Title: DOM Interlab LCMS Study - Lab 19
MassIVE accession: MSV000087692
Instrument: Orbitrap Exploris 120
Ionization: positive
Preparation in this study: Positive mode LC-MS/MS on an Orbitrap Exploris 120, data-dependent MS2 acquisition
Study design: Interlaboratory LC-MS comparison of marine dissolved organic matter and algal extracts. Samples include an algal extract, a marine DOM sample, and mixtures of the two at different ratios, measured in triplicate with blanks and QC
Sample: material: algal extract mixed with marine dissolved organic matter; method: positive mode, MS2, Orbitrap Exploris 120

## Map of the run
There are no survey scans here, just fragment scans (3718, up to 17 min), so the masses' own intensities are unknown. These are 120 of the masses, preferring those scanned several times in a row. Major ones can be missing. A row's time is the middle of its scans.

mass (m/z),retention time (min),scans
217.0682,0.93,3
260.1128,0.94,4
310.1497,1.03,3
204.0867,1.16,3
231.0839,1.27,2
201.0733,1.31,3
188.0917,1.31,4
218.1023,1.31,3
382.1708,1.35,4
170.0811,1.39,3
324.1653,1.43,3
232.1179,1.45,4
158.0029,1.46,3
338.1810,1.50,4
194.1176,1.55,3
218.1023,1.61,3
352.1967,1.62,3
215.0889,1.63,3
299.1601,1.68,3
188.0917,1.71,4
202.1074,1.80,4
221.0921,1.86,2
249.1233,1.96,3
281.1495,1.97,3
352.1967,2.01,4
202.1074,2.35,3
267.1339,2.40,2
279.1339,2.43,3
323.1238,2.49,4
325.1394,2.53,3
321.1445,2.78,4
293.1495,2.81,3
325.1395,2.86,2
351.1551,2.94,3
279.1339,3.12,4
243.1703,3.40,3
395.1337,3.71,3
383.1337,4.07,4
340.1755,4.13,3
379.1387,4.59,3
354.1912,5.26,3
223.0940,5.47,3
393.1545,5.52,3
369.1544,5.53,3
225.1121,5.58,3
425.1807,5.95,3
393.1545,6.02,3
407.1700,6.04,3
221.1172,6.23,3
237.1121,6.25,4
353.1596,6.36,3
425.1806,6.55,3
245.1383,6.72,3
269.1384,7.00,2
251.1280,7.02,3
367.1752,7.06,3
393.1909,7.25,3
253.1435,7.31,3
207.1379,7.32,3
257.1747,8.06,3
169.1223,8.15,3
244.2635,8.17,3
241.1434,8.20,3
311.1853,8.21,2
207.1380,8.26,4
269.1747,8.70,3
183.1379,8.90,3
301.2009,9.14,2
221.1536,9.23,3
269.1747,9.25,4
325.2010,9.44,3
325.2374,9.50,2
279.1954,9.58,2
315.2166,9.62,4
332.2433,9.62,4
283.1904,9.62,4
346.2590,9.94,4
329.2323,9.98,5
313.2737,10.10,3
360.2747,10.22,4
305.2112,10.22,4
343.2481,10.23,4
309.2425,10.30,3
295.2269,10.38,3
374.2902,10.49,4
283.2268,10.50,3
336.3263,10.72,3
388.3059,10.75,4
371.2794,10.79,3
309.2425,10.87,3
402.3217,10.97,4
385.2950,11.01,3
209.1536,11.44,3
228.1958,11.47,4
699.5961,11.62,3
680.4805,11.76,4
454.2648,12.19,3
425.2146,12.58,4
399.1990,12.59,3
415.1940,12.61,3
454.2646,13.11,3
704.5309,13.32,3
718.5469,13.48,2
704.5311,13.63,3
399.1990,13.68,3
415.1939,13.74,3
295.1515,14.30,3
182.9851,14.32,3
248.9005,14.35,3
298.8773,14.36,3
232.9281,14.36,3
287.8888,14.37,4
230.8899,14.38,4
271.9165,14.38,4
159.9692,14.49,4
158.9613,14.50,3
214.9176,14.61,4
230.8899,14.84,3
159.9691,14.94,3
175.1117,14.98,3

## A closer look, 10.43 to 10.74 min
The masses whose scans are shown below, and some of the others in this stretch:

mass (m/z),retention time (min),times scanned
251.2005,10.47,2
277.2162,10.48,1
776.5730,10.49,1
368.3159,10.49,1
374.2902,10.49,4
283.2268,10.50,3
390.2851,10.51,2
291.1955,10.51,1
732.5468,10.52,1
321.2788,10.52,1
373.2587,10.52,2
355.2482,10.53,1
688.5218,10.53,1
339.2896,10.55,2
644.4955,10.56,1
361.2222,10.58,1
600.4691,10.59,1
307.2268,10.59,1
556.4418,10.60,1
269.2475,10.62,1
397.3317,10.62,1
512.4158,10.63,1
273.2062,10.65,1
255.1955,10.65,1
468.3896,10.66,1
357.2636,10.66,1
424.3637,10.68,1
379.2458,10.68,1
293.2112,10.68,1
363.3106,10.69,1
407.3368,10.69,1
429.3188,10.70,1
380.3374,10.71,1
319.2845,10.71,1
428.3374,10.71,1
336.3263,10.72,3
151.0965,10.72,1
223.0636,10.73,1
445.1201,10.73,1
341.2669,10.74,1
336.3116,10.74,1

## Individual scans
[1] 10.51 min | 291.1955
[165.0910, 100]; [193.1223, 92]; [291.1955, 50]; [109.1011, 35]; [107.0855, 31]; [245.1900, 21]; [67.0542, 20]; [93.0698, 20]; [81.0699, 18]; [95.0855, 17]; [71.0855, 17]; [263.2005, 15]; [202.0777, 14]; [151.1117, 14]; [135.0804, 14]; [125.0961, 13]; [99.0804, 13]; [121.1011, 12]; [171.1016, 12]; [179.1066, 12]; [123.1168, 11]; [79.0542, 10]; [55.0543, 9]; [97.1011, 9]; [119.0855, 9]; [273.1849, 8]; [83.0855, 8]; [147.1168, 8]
Composition C18H27O3+; not identified further. (p = 0.99).
Fragment ions: 55.0543: C4H7+ | 67.0542: C5H7+ | 71.0855: C5H11+ | 79.0542: C6H7+ | 81.0699: C6H9+ | 83.0855: C6H11+ | 93.0698: C7H9+ | 95.0855: C7H11+ | 97.1011: C7H13+ | 99.0804: C6H11O+ | 107.0855: C8H11+ | 109.1011: C8H13+ | 119.0855: C9H11+ | 123.1168: C9H15+ | 125.0961: C8H13O+ | 135.0804: C9H11O+ | 147.1168: C11H15+ | 151.1117: C10H15O+ | 165.0910: C10H13O2+ | 171.1016: C9H15O3+ | 179.1066: C11H15O2+ | 193.1223: C12H17O2+ (loss of C6H10O) | 245.1900: C17H25O+ (loss of CH2O2) | 263.2005: C17H27O2+ (loss of CO) | 273.1849: C18H25O2+ (loss of H2O) | 291.1955: C18H27O3+ precursor

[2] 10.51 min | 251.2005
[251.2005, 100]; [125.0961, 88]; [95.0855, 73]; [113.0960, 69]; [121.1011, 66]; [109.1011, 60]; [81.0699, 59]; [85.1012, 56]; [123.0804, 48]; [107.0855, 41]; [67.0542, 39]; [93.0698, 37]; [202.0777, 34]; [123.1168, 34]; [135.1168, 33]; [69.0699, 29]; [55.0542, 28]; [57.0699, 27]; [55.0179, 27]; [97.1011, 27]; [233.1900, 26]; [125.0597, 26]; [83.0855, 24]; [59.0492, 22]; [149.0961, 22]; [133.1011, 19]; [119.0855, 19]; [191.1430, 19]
Composition C16H27O2+; not identified further. (p = 1.00).
Fragment ions: 55.0179: C3H3O+ | 55.0542: C4H7+ | 57.0699: C4H9+ | 59.0492: C3H7O+ | 67.0542: C5H7+ | 69.0699: C5H9+ | 81.0699: C6H9+ | 83.0855: C6H11+ | 85.1012: C6H13+ | 93.0698: C7H9+ | 95.0855: C7H11+ | 97.1011: C7H13+ | 107.0855: C8H11+ | 109.1011: C8H13+ | 113.0960: C7H13O+ | 119.0855: C9H11+ | 123.1168: C9H15+ | 125.0597: C7H9O2+ | 125.0961: C8H13O+ | 133.1011: C10H13+ | 135.1168: C10H15+ | 149.0961: C10H13O+ | 191.1430: C13H19O+ (loss of C3H8O) | 233.1900: C16H25O+ (loss of H2O) | 251.2005: C16H27O2+ precursor

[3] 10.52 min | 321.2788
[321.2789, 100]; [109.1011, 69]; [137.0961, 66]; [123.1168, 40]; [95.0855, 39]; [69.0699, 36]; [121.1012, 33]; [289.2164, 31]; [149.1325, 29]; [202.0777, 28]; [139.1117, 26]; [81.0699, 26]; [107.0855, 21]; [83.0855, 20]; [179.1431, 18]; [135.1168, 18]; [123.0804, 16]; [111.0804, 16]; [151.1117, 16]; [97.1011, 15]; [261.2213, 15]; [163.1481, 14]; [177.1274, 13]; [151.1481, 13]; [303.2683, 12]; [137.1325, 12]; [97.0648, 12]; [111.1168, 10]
Composition C21H37O2+; not identified further. (p = 0.98).
Fragment ions: 69.0699: C5H9+ | 81.0699: C6H9+ | 83.0855: C6H11+ | 95.0855: C7H11+ | 97.0648: C6H9O+ | 97.1011: C7H13+ | 107.0855: C8H11+ | 109.1011: C8H13+ | 111.0804: C7H11O+ | 111.1168: C8H15+ | 123.1168: C9H15+ | 135.1168: C10H15+ | 137.0961: C9H13O+ | 137.1325: C10H17+ | 139.1117: C9H15O+ | 149.1325: C11H17+ | 151.1117: C10H15O+ | 151.1481: C11H19+ | 163.1481: C12H19+ | 177.1274: C12H17O+ | 179.1431: C12H19O+ | 261.2213: C18H29O+ (loss of C3H8O) | 303.2683: C21H35O+ (loss of H2O) | 321.2789: C21H37O2+ precursor

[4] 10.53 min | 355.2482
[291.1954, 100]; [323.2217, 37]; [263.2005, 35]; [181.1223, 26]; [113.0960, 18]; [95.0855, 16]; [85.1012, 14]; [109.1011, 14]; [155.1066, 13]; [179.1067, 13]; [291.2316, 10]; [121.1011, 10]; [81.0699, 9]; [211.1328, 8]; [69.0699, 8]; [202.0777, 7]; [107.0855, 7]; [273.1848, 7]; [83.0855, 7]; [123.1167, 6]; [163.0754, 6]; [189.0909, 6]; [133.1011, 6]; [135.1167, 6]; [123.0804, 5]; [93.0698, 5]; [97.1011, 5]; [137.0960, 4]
C20H35O5+; most likely C20H34O5 as [M+H]+. No structure assigned. (p = 0.94).
Fragment ions: 69.0699: C5H9+ | 81.0699: C6H9+ | 83.0855: C6H11+ | 85.1012: C6H13+ | 93.0698: C7H9+ | 95.0855: C7H11+ | 97.1011: C7H13+ | 107.0855: C8H11+ | 109.1011: C8H13+ | 113.0960: C7H13O+ | 123.1167: C9H15+ | 133.1011: C10H13+ | 135.1167: C10H15+ | 137.0960: C9H13O+ | 155.1066: C9H15O2+ | 163.0754: C10H11O2+ | 179.1067: C11H15O2+ | 181.1223: C11H17O2+ | 189.0909: C12H13O2+ | 211.1328: C12H19O3+ | 263.2005: C17H27O2+ (loss of C3H8O3) | 273.1848: C18H25O2+ | 291.1954: C18H27O3+ | 291.2316: C19H31O2+ (loss of CH2O2 + H2O) | 323.2217: C19H31O4+ (loss of CH4O)

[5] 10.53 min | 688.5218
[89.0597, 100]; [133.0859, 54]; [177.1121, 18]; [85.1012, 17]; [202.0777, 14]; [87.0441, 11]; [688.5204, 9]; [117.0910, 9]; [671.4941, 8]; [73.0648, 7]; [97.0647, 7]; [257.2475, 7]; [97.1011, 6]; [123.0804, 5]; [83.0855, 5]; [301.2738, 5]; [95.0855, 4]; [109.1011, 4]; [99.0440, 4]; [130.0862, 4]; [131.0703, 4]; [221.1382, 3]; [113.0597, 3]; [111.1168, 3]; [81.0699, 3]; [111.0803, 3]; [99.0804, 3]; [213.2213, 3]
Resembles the [M+NH4]+ spectrum of Polidocanol (CCCCCCCCCCCCOCCOCCOCCOCCOCCOCCOCCOCCOCCO, m/z 600.4681); the precursor differs by +C4H8O2. That gives C34H70O12 ([M+NH4]+). The link is tentative.
Fragment ions: 73.0648: C4H9O+ | 83.0855: C6H11+ | 85.1012: C6H13+ | 87.0441: C4H7O2+ | 89.0597: C4H9O2+ | 97.1011: C7H13+ | 111.1168: C8H15+ | 117.0910: C6H13O2+ | 131.0703: C6H11O3+ | 133.0859: C6H13O3+ | 177.1121: C8H17O4+ | 213.2213: C14H29O+ | 221.1382: C10H21O5+ | 257.2475: C16H33O2+ | 301.2738: C18H37O3+ | 671.4941: C34H71O12+ (loss of NH3) | 688.5204: C34H74NO12+ precursor

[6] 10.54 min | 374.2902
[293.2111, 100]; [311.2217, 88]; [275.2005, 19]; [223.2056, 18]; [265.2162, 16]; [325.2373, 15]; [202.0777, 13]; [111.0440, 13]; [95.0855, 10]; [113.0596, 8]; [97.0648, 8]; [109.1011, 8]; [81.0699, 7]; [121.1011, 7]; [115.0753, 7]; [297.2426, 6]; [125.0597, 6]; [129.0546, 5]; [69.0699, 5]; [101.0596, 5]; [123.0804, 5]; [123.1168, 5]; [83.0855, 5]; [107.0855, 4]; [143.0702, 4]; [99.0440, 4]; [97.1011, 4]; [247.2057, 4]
C20H40NO5+; most likely C20H36O5 as [M+NH4]+. No structure assigned. (p = 0.97).
Fragment ions: 69.0699: C5H9+ | 81.0699: C6H9+ | 83.0855: C6H11+ | 95.0855: C7H11+ | 97.0648: C6H9O+ | 99.0440: C5H7O2+ | 101.0596: C5H9O2+ | 107.0855: C8H11+ | 109.1011: C8H13+ | 111.0440: C6H7O2+ | 113.0596: C6H9O2+ | 115.0753: C6H11O2+ | 123.1168: C9H15+ | 125.0597: C7H9O2+ | 129.0546: C6H9O3+ | 143.0702: C7H11O3+ | 223.2056: C15H27O+ | 265.2162: C17H29O2+ | 275.2005: C18H27O2+ | 293.2111: C18H29O3+ | 297.2426: C18H33O3+ (loss of C2H7NO2) | 311.2217: C18H31O4+ | 325.2373: C19H33O4+

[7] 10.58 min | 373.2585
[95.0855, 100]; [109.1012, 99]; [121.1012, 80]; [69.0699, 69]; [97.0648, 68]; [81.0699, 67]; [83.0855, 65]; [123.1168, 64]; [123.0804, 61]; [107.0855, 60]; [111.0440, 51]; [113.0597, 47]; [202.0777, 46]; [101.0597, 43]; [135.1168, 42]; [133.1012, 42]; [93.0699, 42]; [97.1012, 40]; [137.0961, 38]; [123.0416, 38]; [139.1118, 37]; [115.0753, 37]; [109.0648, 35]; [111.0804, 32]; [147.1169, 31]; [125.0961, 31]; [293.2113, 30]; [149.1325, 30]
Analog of MG 16:1; mass difference +43.9898, +CO2. Likely C20H36O6, observed as [M+H]+. Treat the relationship as a lead only.
Fragment ions: 69.0699: C5H9+ | 81.0699: C6H9+ | 83.0855: C6H11+ | 93.0699: C7H9+ | 95.0855: C7H11+ | 97.0648: C6H9O+ | 97.1012: C7H13+ | 101.0597: C5H9O2+ | 107.0855: C8H11+ | 109.1012: C8H13+ | 111.0440: C6H7O2+ | 111.0804: C7H11O+ | 113.0597: C6H9O2+ | 115.0753: C6H11O2+ | 123.1168: C9H15+ | 125.0961: C8H13O+ | 135.1168: C10H15+ | 139.1118: C9H15O+ | 147.1169: C11H15+ | 149.1325: C11H17+

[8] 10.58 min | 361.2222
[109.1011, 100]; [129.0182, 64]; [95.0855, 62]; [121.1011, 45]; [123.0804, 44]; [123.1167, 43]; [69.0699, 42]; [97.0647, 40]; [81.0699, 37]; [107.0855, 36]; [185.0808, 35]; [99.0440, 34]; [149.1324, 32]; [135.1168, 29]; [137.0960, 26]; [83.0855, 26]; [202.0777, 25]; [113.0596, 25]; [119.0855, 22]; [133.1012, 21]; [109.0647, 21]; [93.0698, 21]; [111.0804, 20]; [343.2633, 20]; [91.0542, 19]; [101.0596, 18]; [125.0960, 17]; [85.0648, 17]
[M+H]+ of C18H32O7; a weak lead is Tributyl citrate, CCCCOC(=O)CC(O)(CC(=O)OCCCC)C(=O)OCCCC or something close to it. (p = 0.66).
Possible structures for C18H32O7 [M+H]+ (probability): Tributyl citrate, CCCCOC(=O)CC(O)(CC(=O)OCCCC)C(=O)OCCCC (0.12) | not listed (0.88)
Fragment ions: 69.0699: C5H9+ | 81.0699: C6H9+ | 83.0855: C6H11+ | 85.0648: C5H9O+ | 91.0542: C7H7+ | 93.0698: C7H9+ | 95.0855: C7H11+ | 97.0647: C6H9O+ | 99.0440: C5H7O2+ | 101.0596: C5H9O2+ | 107.0855: C8H11+ | 109.0647: C7H9O+ | 109.1011: C8H13+ | 111.0804: C7H11O+ | 113.0596: C6H9O2+ | 119.0855: C9H11+ | 123.1167: C9H15+ | 125.0960: C8H13O+ | 129.0182: C5H5O4+ | 133.1012: C10H13+ | 135.1168: C10H15+ | 137.0960: C9H13O+ | 149.1324: C11H17+ | 185.0808: C9H13O4+

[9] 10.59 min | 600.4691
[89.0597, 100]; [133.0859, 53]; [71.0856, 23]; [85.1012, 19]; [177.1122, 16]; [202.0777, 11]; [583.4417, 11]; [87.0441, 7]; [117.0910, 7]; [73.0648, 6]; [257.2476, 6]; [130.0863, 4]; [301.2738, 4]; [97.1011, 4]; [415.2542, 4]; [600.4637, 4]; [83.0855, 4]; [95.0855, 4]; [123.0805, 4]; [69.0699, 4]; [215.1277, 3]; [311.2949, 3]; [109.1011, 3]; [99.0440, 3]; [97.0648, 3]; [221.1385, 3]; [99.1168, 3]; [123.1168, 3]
Level 3: C30H62O10 | [M+NH4]+ | Polidocanol or isomer | CCCCCCCCCCCCOCCOCCOCCOCCOCCOCCOCCOCCOCCO The spectrum does not place double bonds or branches.
Fragment ions: 69.0699: C5H9+ | 71.0856: C5H11+ | 73.0648: C4H9O+ | 83.0855: C6H11+ | 85.1012: C6H13+ | 87.0441: C4H7O2+ | 89.0597: C4H9O2+ | 97.1011: C7H13+ | 99.1168: C7H15+ | 117.0910: C6H13O2+ | 133.0859: C6H13O3+ | 177.1122: C8H17O4+ | 221.1385: C10H21O5+ | 257.2476: C16H33O2+ | 301.2738: C18H37O3+ | 415.2542: C18H39O10+ | 583.4417: C30H63O10+ (loss of NH3) | 600.4637: C30H66NO10+ precursor

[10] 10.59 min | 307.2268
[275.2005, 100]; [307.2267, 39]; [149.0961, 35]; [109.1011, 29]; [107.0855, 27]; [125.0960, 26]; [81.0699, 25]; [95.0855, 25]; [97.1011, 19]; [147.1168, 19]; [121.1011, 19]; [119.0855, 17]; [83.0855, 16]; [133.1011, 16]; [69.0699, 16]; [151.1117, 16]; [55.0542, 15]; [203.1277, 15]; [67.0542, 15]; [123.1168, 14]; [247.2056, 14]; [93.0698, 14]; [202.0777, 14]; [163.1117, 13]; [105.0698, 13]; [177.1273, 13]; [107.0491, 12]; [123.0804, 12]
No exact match. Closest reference: FA 18:2;O3 ([M+H-2H2O]+ 293.2111), shifted by +14.0157 (+CH2). That gives C19H31O3+. Suggests one more CH2 (methylated form or homolog). The link is tentative.
Fragment ions: 55.0542: C4H7+ | 67.0542: C5H7+ | 69.0699: C5H9+ | 81.0699: C6H9+ | 83.0855: C6H11+ | 93.0698: C7H9+ | 95.0855: C7H11+ | 97.1011: C7H13+ | 105.0698: C8H9+ | 107.0491: C7H7O+ | 107.0855: C8H11+ | 109.1011: C8H13+ | 119.0855: C9H11+ | 123.1168: C9H15+ | 125.0960: C8H13O+ | 133.1011: C10H13+ | 147.1168: C11H15+ | 149.0961: C10H13O+ | 151.1117: C10H15O+ | 163.1117: C11H15O+ | 177.1273: C12H17O+ | 247.2056: C17H27O+ (loss of C2H4O2) | 275.2005: C18H27O2+ (loss of CH4O) | 307.2267: C19H31O3+ precursor

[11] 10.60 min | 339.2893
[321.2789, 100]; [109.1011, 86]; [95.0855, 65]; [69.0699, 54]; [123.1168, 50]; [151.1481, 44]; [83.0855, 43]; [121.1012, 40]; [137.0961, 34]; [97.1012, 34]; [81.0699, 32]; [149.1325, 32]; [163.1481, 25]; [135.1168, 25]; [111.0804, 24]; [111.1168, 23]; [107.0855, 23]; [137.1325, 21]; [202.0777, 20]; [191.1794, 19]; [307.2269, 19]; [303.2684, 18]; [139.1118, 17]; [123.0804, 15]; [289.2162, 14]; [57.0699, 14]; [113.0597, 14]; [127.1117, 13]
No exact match. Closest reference: FA 18:1 ([M+H]+ 283.2632), shifted by +56.0262 (+C3H4O). Likely C21H38O3, observed as [M+H]+. The formula is firmer than the structure.
Fragment ions: 57.0699: C4H9+ | 69.0699: C5H9+ | 81.0699: C6H9+ | 83.0855: C6H11+ | 95.0855: C7H11+ | 97.1012: C7H13+ | 107.0855: C8H11+ | 109.1011: C8H13+ | 111.0804: C7H11O+ | 111.1168: C8H15+ | 123.1168: C9H15+ | 127.1117: C8H15O+ | 135.1168: C10H15+ | 137.0961: C9H13O+ | 137.1325: C10H17+ | 139.1118: C9H15O+ | 149.1325: C11H17+ | 151.1481: C11H19+ | 163.1481: C12H19+ | 191.1794: C14H23+ | 303.2684: C21H35O+ (loss of 2 H2O) | 321.2789: C21H37O2+ (loss of H2O)

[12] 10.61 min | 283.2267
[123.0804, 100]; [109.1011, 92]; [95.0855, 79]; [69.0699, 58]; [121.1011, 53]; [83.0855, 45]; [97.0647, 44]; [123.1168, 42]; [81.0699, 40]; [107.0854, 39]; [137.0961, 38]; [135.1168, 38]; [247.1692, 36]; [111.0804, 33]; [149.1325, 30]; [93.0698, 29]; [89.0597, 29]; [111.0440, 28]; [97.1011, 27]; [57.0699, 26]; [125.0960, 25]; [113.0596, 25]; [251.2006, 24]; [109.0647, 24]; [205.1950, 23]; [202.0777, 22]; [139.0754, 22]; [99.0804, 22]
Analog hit: FA 16:1 | [M+H-H2O]+ | delta +46.0055 | +CH2O2. Ion formula C17H31O3+. Treat the relationship as a lead only.
Fragment ions: 57.0699: C4H9+ | 69.0699: C5H9+ | 81.0699: C6H9+ | 83.0855: C6H11+ | 93.0698: C7H9+ | 95.0855: C7H11+ | 97.0647: C6H9O+ | 97.1011: C7H13+ | 99.0804: C6H11O+ | 107.0854: C8H11+ | 109.1011: C8H13+ | 111.0804: C7H11O+ | 113.0596: C6H9O2+ | 123.1168: C9H15+ | 125.0960: C8H13O+ | 135.1168: C10H15+ | 139.0754: C8H11O2+ | 149.1325: C11H17+

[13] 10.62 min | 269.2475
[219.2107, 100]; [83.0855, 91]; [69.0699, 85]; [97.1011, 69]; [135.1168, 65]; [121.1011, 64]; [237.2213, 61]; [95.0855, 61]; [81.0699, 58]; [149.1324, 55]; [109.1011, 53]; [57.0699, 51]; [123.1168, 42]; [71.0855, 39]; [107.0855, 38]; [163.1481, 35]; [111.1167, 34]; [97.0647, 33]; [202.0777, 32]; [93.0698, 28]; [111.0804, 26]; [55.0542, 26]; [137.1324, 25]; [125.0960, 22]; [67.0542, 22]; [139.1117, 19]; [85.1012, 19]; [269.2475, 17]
Composition C17H33O2+; not identified further. (p = 1.00).
Possible structures for C17H34O3 [M+H-H2O]+ (probability): methyl 7-hydroxyhexadecanoate, CCCCCCCCCC(O)CCCCCC(=O)OC (0.07) | methyl 10-hydroxyhexadecanoate, CCCCCCC(O)CCCCCCCCC(=O)OC (0.07) | methyl 8-hydroxyhexadecanoate, CCCCCCCCC(O)CCCCCCC(=O)OC (0.06) | methyl 6-hydroxyhexadecanoate, CCCCCCCCCCC(O)CCCCC(=O)OC (0.05) | methyl 9-hydroxyhexadecanoate, CCCCCCCC(O)CCCCCCCC(=O)OC (0.03) | not listed (0.72)
Fragment ions: 55.0542: C4H7+ | 57.0699: C4H9+ | 67.0542: C5H7+ | 69.0699: C5H9+ | 71.0855: C5H11+ | 81.0699: C6H9+ | 83.0855: C6H11+ | 85.1012: C6H13+ | 93.0698: C7H9+ | 95.0855: C7H11+ | 97.0647: C6H9O+ | 97.1011: C7H13+ | 107.0855: C8H11+ | 109.1011: C8H13+ | 111.0804: C7H11O+ | 111.1167: C8H15+ | 123.1168: C9H15+ | 125.0960: C8H13O+ | 135.1168: C10H15+ | 137.1324: C10H17+ | 139.1117: C9H15O+ | 219.2107: C16H27+ | 237.2213: C16H29O+ (loss of CH4O) | 269.2475: C17H33O2+ precursor

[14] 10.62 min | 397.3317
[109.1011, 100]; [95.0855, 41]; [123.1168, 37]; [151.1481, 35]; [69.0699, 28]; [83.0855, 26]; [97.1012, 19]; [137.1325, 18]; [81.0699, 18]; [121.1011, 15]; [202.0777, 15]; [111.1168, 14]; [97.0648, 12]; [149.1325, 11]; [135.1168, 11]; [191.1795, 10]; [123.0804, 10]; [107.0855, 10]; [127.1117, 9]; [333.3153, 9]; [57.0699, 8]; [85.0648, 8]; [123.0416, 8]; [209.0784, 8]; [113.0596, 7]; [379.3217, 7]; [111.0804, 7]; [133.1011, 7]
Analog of FA 22:1; mass difference +58.0055, +C2H2O2. So [M+H]+ of C24H44O4. The formula is firmer than the structure.
Fragment ions: 57.0699: C4H9+ | 69.0699: C5H9+ | 81.0699: C6H9+ | 83.0855: C6H11+ | 85.0648: C5H9O+ | 95.0855: C7H11+ | 97.0648: C6H9O+ | 97.1012: C7H13+ | 107.0855: C8H11+ | 109.1011: C8H13+ | 111.0804: C7H11O+ | 111.1168: C8H15+ | 113.0596: C6H9O2+ | 123.1168: C9H15+ | 127.1117: C8H15O+ | 135.1168: C10H15+ | 137.1325: C10H17+ | 149.1325: C11H17+ | 151.1481: C11H19+ | 191.1795: C14H23+ | 379.3217: C24H43O3+ (loss of H2O)

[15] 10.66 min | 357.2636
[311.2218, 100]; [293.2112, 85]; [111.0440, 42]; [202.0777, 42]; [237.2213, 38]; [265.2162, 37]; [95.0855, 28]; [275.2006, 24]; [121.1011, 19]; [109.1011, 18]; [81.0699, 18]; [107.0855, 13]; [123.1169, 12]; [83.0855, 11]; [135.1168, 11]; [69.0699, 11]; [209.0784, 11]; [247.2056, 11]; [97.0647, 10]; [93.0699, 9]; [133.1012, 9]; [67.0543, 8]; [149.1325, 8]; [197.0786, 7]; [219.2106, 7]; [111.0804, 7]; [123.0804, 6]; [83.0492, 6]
C20H37O5+; most likely C20H36O5 as [M+H]+. No structure assigned. (p = 0.92).
Fragment ions: 67.0543: C5H7+ | 69.0699: C5H9+ | 81.0699: C6H9+ | 83.0492: C5H7O+ | 83.0855: C6H11+ | 93.0699: C7H9+ | 95.0855: C7H11+ | 97.0647: C6H9O+ | 107.0855: C8H11+ | 109.1011: C8H13+ | 111.0440: C6H7O2+ | 111.0804: C7H11O+ | 123.1169: C9H15+ | 133.1012: C10H13+ | 135.1168: C10H15+ | 149.1325: C11H17+ | 219.2106: C16H27+ | 237.2213: C16H29O+ | 247.2056: C17H27O+ | 265.2162: C17H29O2+ (loss of C3H8O3) | 275.2006: C18H27O2+ | 293.2112: C18H29O3+ | 311.2218: C18H31O4+ (loss of C2H6O)

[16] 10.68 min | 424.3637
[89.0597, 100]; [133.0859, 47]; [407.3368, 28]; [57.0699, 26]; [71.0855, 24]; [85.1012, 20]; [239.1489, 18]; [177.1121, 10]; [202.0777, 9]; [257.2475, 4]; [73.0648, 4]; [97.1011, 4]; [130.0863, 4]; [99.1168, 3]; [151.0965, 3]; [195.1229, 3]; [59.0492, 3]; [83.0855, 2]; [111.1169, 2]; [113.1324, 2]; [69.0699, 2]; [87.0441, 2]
Likely Laureth-5, CCCCCCCCCCCCOCCOCCOCCOCCOCCO or a close isomer (C22H46O6, [M+NH4]+). (p = 0.80).
Fragment ions: 57.0699: C4H9+ | 71.0855: C5H11+ | 85.1012: C6H13+ | 239.1489: C10H23O6+ | 407.3368: C22H47O6+ (loss of NH3)

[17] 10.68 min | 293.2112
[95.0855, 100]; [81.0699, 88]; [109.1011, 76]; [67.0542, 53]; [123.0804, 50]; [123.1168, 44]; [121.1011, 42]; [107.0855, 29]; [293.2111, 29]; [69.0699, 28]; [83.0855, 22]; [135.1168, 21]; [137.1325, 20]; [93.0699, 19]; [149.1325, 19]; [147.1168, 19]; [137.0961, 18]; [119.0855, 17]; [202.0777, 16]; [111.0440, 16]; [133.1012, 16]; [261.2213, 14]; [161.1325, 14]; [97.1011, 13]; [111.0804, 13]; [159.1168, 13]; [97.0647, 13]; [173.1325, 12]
Composition C18H29O3+; not identified further. (p = 1.00).
Fragment ions: 67.0542: C5H7+ | 69.0699: C5H9+ | 81.0699: C6H9+ | 83.0855: C6H11+ | 93.0699: C7H9+ | 95.0855: C7H11+ | 97.0647: C6H9O+ | 97.1011: C7H13+ | 107.0855: C8H11+ | 109.1011: C8H13+ | 111.0440: C6H7O2+ | 111.0804: C7H11O+ | 119.0855: C9H11+ | 123.1168: C9H15+ | 133.1012: C10H13+ | 135.1168: C10H15+ | 137.0961: C9H13O+ | 137.1325: C10H17+ | 147.1168: C11H15+ | 149.1325: C11H17+ | 159.1168: C12H15+ | 161.1325: C12H17+ | 173.1325: C13H17+ | 293.2111: C18H29O3+ precursor

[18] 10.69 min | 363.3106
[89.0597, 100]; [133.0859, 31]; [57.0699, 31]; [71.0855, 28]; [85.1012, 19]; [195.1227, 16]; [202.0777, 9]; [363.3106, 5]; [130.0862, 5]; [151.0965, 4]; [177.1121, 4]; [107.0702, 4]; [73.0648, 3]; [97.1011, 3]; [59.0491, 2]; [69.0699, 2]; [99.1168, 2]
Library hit: 3,6,9,12-Tetraoxatetracosan-1-ol; C20H42O5; [M+H]+; CCCCCCCCCCCCOCCOCCOCCOCCO. The spectrum does not place double bonds or branches.
Fragment ions: 57.0699: C4H9+ | 69.0699: C5H9+ | 71.0855: C5H11+ | 73.0648: C4H9O+ | 85.1012: C6H13+ | 97.1011: C7H13+ | 99.1168: C7H15+ | 107.0702: C4H11O3+ | 151.0965: C6H15O4+ | 195.1227: C8H19O5+ | 363.3106: C20H43O5+ precursor

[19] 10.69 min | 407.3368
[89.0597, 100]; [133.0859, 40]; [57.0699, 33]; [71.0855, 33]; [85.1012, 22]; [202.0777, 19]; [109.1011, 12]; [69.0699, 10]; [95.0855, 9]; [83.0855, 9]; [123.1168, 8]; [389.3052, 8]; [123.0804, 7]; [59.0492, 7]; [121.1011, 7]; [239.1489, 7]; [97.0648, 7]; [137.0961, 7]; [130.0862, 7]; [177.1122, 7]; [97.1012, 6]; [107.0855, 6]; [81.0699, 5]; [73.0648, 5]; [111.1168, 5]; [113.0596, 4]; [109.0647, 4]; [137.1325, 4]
Comes out with scan 16, and together they fit one molecule, C22H46O6, as [M+NH4]+ there and [M+H]+ here. Level 3: C22H46O6 | [M+H]+ | Laureth-5 or isomer | C(CCC)CCCCCCCCOCCOCCOCCOCCOCCO The spectrum does not place double bonds or branches.
Fragment ions: 57.0699: C4H9+ | 69.0699: C5H9+ | 71.0855: C5H11+ | 73.0648: C4H9O+ | 83.0855: C6H11+ | 85.1012: C6H13+ | 97.1012: C7H13+ | 111.1168: C8H15+ | 239.1489: C10H23O6+

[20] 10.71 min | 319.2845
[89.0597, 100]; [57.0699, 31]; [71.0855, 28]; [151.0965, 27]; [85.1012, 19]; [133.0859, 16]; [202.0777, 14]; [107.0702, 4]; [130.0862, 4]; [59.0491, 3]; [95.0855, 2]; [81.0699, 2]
[M+H]+, C18H38O4, CCCCCCCCCCCCOCCOCCOCCO, Triethylene Glycol Monododecyl Ether [level 2] Chain isomers are possible.
Fragment ions: 57.0699: C4H9+ | 71.0855: C5H11+ | 85.1012: C6H13+ | 107.0702: C4H11O3+ | 151.0965: C6H15O4+

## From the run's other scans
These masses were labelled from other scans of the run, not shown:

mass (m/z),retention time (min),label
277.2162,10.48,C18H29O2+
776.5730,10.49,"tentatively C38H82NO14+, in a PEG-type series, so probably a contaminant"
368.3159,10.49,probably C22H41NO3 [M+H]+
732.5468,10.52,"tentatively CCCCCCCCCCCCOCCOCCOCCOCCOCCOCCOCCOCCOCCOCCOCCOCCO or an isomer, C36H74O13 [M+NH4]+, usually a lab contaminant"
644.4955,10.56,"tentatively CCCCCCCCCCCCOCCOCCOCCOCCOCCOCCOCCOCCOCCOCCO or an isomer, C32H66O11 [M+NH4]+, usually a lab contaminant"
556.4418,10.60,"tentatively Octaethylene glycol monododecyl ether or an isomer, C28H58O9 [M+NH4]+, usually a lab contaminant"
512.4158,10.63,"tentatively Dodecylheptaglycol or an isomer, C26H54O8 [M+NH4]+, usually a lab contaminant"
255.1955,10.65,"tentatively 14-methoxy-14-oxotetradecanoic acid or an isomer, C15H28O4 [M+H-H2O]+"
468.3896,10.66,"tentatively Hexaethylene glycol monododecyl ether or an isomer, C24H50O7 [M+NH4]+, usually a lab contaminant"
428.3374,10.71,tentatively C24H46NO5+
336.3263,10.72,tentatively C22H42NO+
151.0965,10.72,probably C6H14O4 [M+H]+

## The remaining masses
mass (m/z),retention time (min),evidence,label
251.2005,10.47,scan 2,C16H27O2+
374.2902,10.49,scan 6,probably C20H36O5 [M+NH4]+
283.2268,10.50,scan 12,C17H31O3+
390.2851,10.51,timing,probably [M+NH4]+ of the molecule that gives 373.2587 (C20H36O6)
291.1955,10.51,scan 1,C18H27O3+
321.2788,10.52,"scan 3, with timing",probably [M+H-H2O]+ of the molecule that gives 339.2896 (C21H38O3)
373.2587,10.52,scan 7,probably C20H36O6 [M+H]+
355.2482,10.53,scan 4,"probably C20H34O5 [M+H]+, in a PEG-type series, so probably a contaminant"
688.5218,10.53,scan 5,"probably C34H70O12 [M+NH4]+, in a PEG-type series, so probably a contaminant"
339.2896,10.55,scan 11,probably C21H38O3 [M+H]+
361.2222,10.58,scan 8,"tentatively Tributyl citrate or an isomer, C18H32O7 [M+H]+, usually a lab contaminant"
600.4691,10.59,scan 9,"tentatively Polidocanol or an isomer, C30H62O10 [M+NH4]+, usually a lab contaminant"
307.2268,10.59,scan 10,C19H31O3+
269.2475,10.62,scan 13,C17H33O2+
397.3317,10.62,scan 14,probably C24H44O4 [M+H]+
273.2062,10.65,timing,probably [M+H]+ of the molecule that gives 255.1955 (tentatively 14-methoxy-14-oxotetradecanoic acid or an isomer)
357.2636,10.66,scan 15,probably C20H36O5 [M+H]+
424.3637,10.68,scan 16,"likely Laureth-5 or an isomer, C22H46O6 [M+NH4]+, usually a lab contaminant"
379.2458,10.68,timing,probably [M+Na]+ of the molecule that gives 357.2636 (C20H36O5)
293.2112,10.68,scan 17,C18H29O3+
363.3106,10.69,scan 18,"putatively 3,6,9,12-Tetraoxatetracosan-1-ol or an isomer, C20H42O5 [M+H]+, usually a lab contaminant"
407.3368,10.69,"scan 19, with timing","probably [M+H]+ of the molecule that gives 424.3637 (likely Laureth-5 or an isomer), usually a lab contaminant"
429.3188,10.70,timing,"probably [M+Na]+ of the molecule that gives 424.3637 (likely Laureth-5 or an isomer), usually a lab contaminant"
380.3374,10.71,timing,"probably [M+NH4]+ of the molecule that gives 363.3106 (putatively 3,6,9,12-Tetraoxatetracosan-1-ol or an isomer), usually a lab contaminant"
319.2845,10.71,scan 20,"putatively Triethylene Glycol Monododecyl Ether or an isomer, C18H38O4 [M+H]+, usually a lab contaminant"
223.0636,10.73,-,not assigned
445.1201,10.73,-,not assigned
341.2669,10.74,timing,"probably [M+Na]+ of the molecule that gives 319.2845 (putatively Triethylene Glycol Monododecyl Ether or an isomer), usually a lab contaminant"
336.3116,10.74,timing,"probably [M+NH4]+ of the molecule that gives 319.2845 (putatively Triethylene Glycol Monododecyl Ether or an isomer), usually a lab contaminant"

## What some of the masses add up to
- At 10.52 min, 2 masses probably come from one molecule, C20H36O6: 373.2587 [M+H]+ and 390.2851 [M+NH4]+.
- At 10.55 min, 2 masses probably come from one molecule, C21H38O3: 339.2896 [M+H]+ and 321.2788 [M+H-H2O]+.
- At 10.65 min, 2 masses probably come from one molecule, tentatively 14-methoxy-14-oxotetradecanoic acid or an isomer (C15H28O4): 255.1955 [M+H-H2O]+ and 273.2062 [M+H]+.
- At 10.66 min, 2 masses probably come from one molecule, C20H36O5: 357.2636 [M+H]+ and 379.2458 [M+Na]+.
- At 10.68 min, 3 masses probably come from one molecule, likely Laureth-5 or an isomer (C22H46O6), usually a lab contaminant: 424.3637 [M+NH4]+, 407.3368 [M+H]+ and 429.3188 [M+Na]+.
- At 10.69 min, 2 masses probably come from one molecule, putatively 3,6,9,12-Tetraoxatetracosan-1-ol or an isomer (C20H42O5), usually a lab contaminant: 363.3106 [M+H]+ and 380.3374 [M+NH4]+.
- At 10.71 min, 3 masses probably come from one molecule, putatively Triethylene Glycol Monododecyl Ether or an isomer (C18H38O4), usually a lab contaminant: 319.2845 [M+H]+, 341.2669 [M+Na]+ and 336.3116 [M+NH4]+.